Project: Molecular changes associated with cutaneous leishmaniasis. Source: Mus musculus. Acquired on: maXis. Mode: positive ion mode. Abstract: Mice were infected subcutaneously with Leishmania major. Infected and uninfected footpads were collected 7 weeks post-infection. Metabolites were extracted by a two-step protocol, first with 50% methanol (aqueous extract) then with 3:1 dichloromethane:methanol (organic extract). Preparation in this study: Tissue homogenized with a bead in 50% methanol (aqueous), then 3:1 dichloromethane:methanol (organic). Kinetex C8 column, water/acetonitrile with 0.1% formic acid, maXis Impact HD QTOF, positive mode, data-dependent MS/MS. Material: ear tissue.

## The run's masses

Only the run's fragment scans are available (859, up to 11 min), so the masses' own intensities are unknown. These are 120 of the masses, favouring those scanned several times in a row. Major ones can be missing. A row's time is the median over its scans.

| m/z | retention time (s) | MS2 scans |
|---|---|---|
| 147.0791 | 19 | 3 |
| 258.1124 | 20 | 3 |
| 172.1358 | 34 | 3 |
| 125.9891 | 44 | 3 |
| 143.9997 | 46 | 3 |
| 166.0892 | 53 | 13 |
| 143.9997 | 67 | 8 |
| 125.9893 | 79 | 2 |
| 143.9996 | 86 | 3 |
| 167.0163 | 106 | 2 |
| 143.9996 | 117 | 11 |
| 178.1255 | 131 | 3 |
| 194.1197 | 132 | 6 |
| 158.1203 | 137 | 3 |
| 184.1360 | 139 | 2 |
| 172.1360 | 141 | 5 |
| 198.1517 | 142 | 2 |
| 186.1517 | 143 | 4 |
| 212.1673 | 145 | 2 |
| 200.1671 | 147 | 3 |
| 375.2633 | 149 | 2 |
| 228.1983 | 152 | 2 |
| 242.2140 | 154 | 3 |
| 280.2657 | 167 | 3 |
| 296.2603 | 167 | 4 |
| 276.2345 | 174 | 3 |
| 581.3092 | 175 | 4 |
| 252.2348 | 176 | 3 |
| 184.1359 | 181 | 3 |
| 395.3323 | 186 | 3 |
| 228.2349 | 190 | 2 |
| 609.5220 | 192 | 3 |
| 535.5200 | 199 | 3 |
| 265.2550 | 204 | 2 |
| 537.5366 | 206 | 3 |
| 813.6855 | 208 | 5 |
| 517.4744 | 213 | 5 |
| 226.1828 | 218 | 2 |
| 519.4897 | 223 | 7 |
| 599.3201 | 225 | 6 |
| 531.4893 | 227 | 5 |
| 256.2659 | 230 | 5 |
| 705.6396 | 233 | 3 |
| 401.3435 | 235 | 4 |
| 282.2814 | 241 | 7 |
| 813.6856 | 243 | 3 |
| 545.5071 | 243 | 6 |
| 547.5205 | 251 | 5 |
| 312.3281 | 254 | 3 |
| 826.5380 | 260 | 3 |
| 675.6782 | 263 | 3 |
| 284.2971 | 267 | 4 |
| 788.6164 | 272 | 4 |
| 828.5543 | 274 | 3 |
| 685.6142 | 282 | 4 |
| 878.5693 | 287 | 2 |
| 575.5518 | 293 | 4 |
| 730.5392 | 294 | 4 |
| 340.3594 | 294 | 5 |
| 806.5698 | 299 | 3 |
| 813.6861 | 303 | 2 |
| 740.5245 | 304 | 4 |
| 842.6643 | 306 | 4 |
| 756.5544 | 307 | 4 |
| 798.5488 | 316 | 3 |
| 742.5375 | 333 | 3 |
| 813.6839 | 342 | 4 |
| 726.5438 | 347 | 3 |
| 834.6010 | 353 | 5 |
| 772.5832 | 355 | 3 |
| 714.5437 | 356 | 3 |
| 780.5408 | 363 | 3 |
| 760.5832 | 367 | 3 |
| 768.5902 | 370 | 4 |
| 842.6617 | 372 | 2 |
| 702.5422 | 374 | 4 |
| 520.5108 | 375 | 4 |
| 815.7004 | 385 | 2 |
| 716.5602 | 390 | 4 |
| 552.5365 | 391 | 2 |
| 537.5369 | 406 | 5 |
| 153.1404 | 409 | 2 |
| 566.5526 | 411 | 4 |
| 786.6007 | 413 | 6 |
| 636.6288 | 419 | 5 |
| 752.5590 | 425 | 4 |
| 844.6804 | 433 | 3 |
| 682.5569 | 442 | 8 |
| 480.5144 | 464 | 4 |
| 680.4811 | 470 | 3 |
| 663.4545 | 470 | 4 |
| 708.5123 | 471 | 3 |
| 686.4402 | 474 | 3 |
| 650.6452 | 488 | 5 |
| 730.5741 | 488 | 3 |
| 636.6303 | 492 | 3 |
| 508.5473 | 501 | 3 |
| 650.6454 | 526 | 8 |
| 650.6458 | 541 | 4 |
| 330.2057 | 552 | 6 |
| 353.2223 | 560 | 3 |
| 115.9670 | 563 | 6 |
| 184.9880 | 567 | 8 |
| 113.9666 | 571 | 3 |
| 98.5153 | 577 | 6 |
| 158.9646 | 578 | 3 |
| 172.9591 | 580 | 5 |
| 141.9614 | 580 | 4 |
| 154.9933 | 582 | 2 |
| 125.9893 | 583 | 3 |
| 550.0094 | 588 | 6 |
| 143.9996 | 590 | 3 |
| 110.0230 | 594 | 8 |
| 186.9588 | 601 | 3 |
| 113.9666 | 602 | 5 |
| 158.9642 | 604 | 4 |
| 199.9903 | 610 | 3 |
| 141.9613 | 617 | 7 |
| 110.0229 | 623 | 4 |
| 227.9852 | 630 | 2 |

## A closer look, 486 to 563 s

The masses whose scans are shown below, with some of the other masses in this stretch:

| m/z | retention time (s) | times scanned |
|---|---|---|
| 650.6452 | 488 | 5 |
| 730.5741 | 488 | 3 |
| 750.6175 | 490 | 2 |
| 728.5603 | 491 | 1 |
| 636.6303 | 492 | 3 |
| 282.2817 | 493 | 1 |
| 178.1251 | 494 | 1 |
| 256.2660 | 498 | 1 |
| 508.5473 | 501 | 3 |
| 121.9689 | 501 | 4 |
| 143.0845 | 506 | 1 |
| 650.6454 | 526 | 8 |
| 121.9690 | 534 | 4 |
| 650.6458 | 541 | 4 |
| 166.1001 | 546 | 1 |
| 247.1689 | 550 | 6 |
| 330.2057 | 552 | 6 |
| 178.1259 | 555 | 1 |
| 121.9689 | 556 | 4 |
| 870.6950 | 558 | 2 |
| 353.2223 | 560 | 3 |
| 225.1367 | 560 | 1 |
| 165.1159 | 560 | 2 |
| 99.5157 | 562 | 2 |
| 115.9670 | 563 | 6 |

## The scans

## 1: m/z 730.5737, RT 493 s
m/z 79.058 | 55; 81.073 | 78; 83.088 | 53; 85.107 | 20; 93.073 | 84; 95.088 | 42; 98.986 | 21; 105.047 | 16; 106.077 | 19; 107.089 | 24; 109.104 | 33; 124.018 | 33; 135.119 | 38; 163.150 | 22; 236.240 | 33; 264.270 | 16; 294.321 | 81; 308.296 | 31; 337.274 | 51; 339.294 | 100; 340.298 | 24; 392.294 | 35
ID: Ion formula probably C41H81NO7P+. Some main peaks are unassigned, so the spectrum may be mixed.

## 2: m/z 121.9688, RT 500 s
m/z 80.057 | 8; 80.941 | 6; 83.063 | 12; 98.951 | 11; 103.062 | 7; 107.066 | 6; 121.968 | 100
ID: Likely iron adduct ion: FeC4H4N+. Estimated probability 0.96.

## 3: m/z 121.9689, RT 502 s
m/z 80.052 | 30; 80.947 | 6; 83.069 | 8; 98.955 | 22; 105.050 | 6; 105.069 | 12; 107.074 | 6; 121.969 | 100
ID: Likely iron adduct ion: FeC4H4N+. A better scan would help confirm this. Estimated probability 0.94.

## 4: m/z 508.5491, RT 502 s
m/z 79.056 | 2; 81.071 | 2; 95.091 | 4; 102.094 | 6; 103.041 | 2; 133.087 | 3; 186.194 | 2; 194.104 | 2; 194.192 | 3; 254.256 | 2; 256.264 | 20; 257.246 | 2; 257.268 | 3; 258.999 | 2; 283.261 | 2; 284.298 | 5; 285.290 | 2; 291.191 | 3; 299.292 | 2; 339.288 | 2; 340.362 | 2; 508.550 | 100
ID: C34H70NO+; most likely C34H69NO as [M+H]+. No structure assigned. A better scan would help confirm this. Estimated probability 0.71.
Ranked candidates for C34H69NO [M+H]+: 25% N-octadecylhexadecanamide, CCCCCCCCCCCCCCCCCCNC(=O)CCCCCCCCCCCCCCC; 3% N-hexadecyloctadecanamide, CCCCCCCCCCCCCCCCCC(=O)NCCCCCCCCCCCCCCCC; 72% other

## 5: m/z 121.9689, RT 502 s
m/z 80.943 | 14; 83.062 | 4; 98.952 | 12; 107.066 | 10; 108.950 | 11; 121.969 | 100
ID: Likely iron adduct ion: FeC4H4N+. A better scan would help confirm this. Estimated probability 0.94.

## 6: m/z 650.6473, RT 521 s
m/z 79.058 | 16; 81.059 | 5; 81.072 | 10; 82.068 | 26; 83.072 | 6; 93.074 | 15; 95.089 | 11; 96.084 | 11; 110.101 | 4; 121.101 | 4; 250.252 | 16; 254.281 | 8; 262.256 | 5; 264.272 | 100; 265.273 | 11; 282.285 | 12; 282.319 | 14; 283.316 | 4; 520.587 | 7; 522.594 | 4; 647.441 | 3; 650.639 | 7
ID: Assigned ions: 520.587 C36H74N+, 250.252 C17H32N+. Ion formula probably C42H84NO3+. Some main peaks are unassigned, so the spectrum may be mixed.

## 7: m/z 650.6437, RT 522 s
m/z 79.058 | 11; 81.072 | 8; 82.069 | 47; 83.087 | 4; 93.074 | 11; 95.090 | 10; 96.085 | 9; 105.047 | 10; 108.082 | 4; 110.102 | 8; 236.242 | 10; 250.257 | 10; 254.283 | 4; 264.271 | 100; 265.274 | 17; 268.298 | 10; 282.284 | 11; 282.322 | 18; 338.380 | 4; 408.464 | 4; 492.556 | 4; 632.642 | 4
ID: Fragment formulas: 268.298 C18H38N+, 264.271 C18H34N+. Likely the lipid Cer 42:1;O2 (C42H83NO3, [M+H]+).

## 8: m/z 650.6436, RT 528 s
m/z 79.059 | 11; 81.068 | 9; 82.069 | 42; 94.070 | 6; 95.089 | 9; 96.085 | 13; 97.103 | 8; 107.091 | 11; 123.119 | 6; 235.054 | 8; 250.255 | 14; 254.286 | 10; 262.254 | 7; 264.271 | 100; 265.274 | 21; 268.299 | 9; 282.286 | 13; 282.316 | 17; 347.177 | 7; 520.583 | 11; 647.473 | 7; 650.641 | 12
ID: Likely the lipid Cer 42:1;O2 (C42H83NO3, [M+H]+). Estimated probability 0.74.

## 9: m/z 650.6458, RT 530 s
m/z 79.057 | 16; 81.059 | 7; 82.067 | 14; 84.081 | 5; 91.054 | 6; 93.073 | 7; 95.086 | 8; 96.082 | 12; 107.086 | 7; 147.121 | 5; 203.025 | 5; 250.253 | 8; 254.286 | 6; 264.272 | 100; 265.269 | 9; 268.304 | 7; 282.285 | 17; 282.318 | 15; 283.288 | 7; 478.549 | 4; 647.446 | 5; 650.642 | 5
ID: Fragment formulas: 282.318 C19H40N+, 264.272 C18H34N+, 250.253 C17H32N+, 96.082 C6H10N+, 95.086 C7H11+, 82.067 C5H8N+. Likely the lipid Cer 42:1;O2 (C42H83NO3, [M+H]+). Estimated probability 0.74.

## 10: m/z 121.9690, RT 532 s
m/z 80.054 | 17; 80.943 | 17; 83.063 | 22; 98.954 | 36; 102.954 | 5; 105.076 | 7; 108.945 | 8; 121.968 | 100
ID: Likely iron adduct ion: FeC4H4N+. Estimated probability 0.96.

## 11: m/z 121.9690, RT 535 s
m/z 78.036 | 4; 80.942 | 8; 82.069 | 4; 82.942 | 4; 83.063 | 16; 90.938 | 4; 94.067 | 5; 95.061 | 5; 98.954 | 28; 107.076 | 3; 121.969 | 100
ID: Likely iron adduct ion: FeC4H4N+. A better scan would help confirm this. Estimated probability 0.94.

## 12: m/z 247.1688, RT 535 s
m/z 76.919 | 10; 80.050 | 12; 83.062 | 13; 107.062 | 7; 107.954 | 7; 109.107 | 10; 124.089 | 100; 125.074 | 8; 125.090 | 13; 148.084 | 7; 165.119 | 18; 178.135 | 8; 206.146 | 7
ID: Ion formula probably C12H19N6+. A better scan would help confirm this. Some main peaks are unassigned, so the spectrum may be mixed.

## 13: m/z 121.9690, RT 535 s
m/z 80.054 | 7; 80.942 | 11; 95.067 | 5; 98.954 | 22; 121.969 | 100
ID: Reads as inorganic or metal-containing ion. Estimated probability 0.80.

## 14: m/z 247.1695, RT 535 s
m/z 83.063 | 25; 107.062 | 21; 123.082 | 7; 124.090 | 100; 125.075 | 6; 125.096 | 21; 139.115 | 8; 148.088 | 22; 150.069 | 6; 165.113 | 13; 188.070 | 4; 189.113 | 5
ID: Ion formula probably C16H23O2+. Estimated probability 0.54.

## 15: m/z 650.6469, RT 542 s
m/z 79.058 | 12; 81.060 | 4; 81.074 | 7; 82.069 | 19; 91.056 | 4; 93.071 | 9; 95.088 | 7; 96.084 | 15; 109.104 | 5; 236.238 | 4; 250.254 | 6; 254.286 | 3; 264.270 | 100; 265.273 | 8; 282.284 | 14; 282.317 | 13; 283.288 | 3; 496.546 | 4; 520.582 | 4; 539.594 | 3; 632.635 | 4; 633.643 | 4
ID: Likely the lipid Cer 42:1;O2 (C42H83NO3, [M+H]+). Estimated probability 0.74.

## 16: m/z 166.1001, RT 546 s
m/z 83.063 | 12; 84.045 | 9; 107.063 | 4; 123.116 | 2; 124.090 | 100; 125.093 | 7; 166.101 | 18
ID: Precursor loses C2H2O to 124.090. No formula scored well. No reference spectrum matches.

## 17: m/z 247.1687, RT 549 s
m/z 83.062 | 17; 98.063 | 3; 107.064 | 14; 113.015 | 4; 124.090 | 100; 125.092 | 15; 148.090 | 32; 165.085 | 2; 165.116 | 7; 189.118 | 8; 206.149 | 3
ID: Possibly a dimer of the ion at 124.090. Formula candidates: C16H23O2+ 0.58. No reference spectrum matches.

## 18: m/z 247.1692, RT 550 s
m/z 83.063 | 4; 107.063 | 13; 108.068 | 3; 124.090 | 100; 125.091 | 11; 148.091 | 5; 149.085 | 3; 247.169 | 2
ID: Possibly a dimer of the ion at 124.090. Formula candidates: C16H23O2+ 0.14. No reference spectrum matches.

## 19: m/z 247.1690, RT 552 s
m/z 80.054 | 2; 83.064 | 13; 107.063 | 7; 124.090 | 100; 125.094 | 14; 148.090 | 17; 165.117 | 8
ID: Possibly a dimer of the ion at 124.090. Formula candidates: C16H23O2+ 0.53. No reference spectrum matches.

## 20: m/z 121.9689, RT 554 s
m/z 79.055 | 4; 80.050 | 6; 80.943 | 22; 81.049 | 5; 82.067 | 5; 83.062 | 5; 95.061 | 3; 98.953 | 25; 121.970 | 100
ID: Reads as inorganic or metal-containing ion. Estimated probability 0.80.

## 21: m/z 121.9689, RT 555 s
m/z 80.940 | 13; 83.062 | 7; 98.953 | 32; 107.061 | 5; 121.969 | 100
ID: Reads as inorganic or metal-containing ion. Estimated probability 0.80.

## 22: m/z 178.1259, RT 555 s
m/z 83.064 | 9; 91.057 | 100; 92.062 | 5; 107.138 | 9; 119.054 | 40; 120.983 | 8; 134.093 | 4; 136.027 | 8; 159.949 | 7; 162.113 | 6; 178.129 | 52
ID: Formula candidates: C8H20NOS+ 0.32. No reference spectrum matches.

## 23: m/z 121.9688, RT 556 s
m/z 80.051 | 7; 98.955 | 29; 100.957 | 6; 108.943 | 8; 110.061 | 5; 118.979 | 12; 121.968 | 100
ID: Reads as inorganic or metal-containing ion. Estimated probability 0.80.

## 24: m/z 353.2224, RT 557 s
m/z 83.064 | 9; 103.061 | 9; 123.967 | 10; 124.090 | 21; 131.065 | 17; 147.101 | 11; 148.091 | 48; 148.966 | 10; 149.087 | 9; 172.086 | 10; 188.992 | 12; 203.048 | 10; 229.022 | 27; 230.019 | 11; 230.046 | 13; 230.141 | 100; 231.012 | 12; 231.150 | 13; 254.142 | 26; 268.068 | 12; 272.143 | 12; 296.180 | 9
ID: Ion formula probably C22H29N2O2+. A better scan would help confirm this. Some main peaks are unassigned, so the spectrum may be mixed.

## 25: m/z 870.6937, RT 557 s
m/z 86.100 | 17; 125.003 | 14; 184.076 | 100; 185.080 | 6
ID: Fragments are those of a phosphatidylcholine. Mass fits PC 42:2, C50H96NO8P, as [M+H]+. Only the total of carbons and double bonds is known.

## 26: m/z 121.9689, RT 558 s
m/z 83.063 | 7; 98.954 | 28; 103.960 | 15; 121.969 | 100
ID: Reads as inorganic or metal-containing ion. Estimated probability 0.80.

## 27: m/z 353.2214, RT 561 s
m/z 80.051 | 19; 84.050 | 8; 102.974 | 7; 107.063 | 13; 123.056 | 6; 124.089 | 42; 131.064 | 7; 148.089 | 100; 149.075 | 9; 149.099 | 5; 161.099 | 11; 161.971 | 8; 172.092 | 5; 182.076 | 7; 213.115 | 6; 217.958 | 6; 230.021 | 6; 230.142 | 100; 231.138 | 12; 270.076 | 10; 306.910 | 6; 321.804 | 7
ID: Ion formula probably C22H29N2O2+. A better scan would help confirm this. Estimated probability 0.81.

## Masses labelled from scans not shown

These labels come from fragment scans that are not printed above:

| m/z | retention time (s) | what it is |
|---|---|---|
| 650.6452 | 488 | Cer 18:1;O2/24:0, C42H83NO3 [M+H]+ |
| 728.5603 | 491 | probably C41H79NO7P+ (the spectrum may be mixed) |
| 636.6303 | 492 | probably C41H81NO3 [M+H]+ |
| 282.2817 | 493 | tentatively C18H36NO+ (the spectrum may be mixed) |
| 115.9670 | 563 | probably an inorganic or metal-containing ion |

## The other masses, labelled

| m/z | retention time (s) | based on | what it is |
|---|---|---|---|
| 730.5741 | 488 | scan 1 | tentatively C41H81NO7P+ (the spectrum may be mixed) |
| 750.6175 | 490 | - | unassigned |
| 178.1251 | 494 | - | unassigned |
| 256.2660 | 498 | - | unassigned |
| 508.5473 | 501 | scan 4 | probably C34H69NO [M+H]+ |
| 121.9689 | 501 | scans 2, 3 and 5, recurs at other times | probably an iron adduct ion (perhaps background, or a peak's tail) |
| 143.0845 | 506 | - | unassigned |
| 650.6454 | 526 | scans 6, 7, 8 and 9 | likely Cer 42:1;O2, C42H83NO3 [M+H]+ |
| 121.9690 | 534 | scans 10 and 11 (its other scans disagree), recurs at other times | probably an iron adduct ion (perhaps background, or a peak's tail) |
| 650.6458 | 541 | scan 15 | likely Cer 42:1;O2, C42H83NO3 [M+H]+ |
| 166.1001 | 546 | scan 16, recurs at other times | unassigned (perhaps background, or a peak's tail) |
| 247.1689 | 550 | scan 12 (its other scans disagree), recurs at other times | tentatively C12H19N6+ (the spectrum may be mixed) (perhaps background, or a peak's tail) |
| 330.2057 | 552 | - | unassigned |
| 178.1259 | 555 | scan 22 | unassigned |
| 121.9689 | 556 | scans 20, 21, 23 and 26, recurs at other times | probably an inorganic or metal-containing ion (perhaps background, or a peak's tail) |
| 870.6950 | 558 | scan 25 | PC 42:2, C50H96NO8P [M+H]+ |
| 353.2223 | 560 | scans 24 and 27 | tentatively C22H29N2O2+ (the spectrum may be mixed) |
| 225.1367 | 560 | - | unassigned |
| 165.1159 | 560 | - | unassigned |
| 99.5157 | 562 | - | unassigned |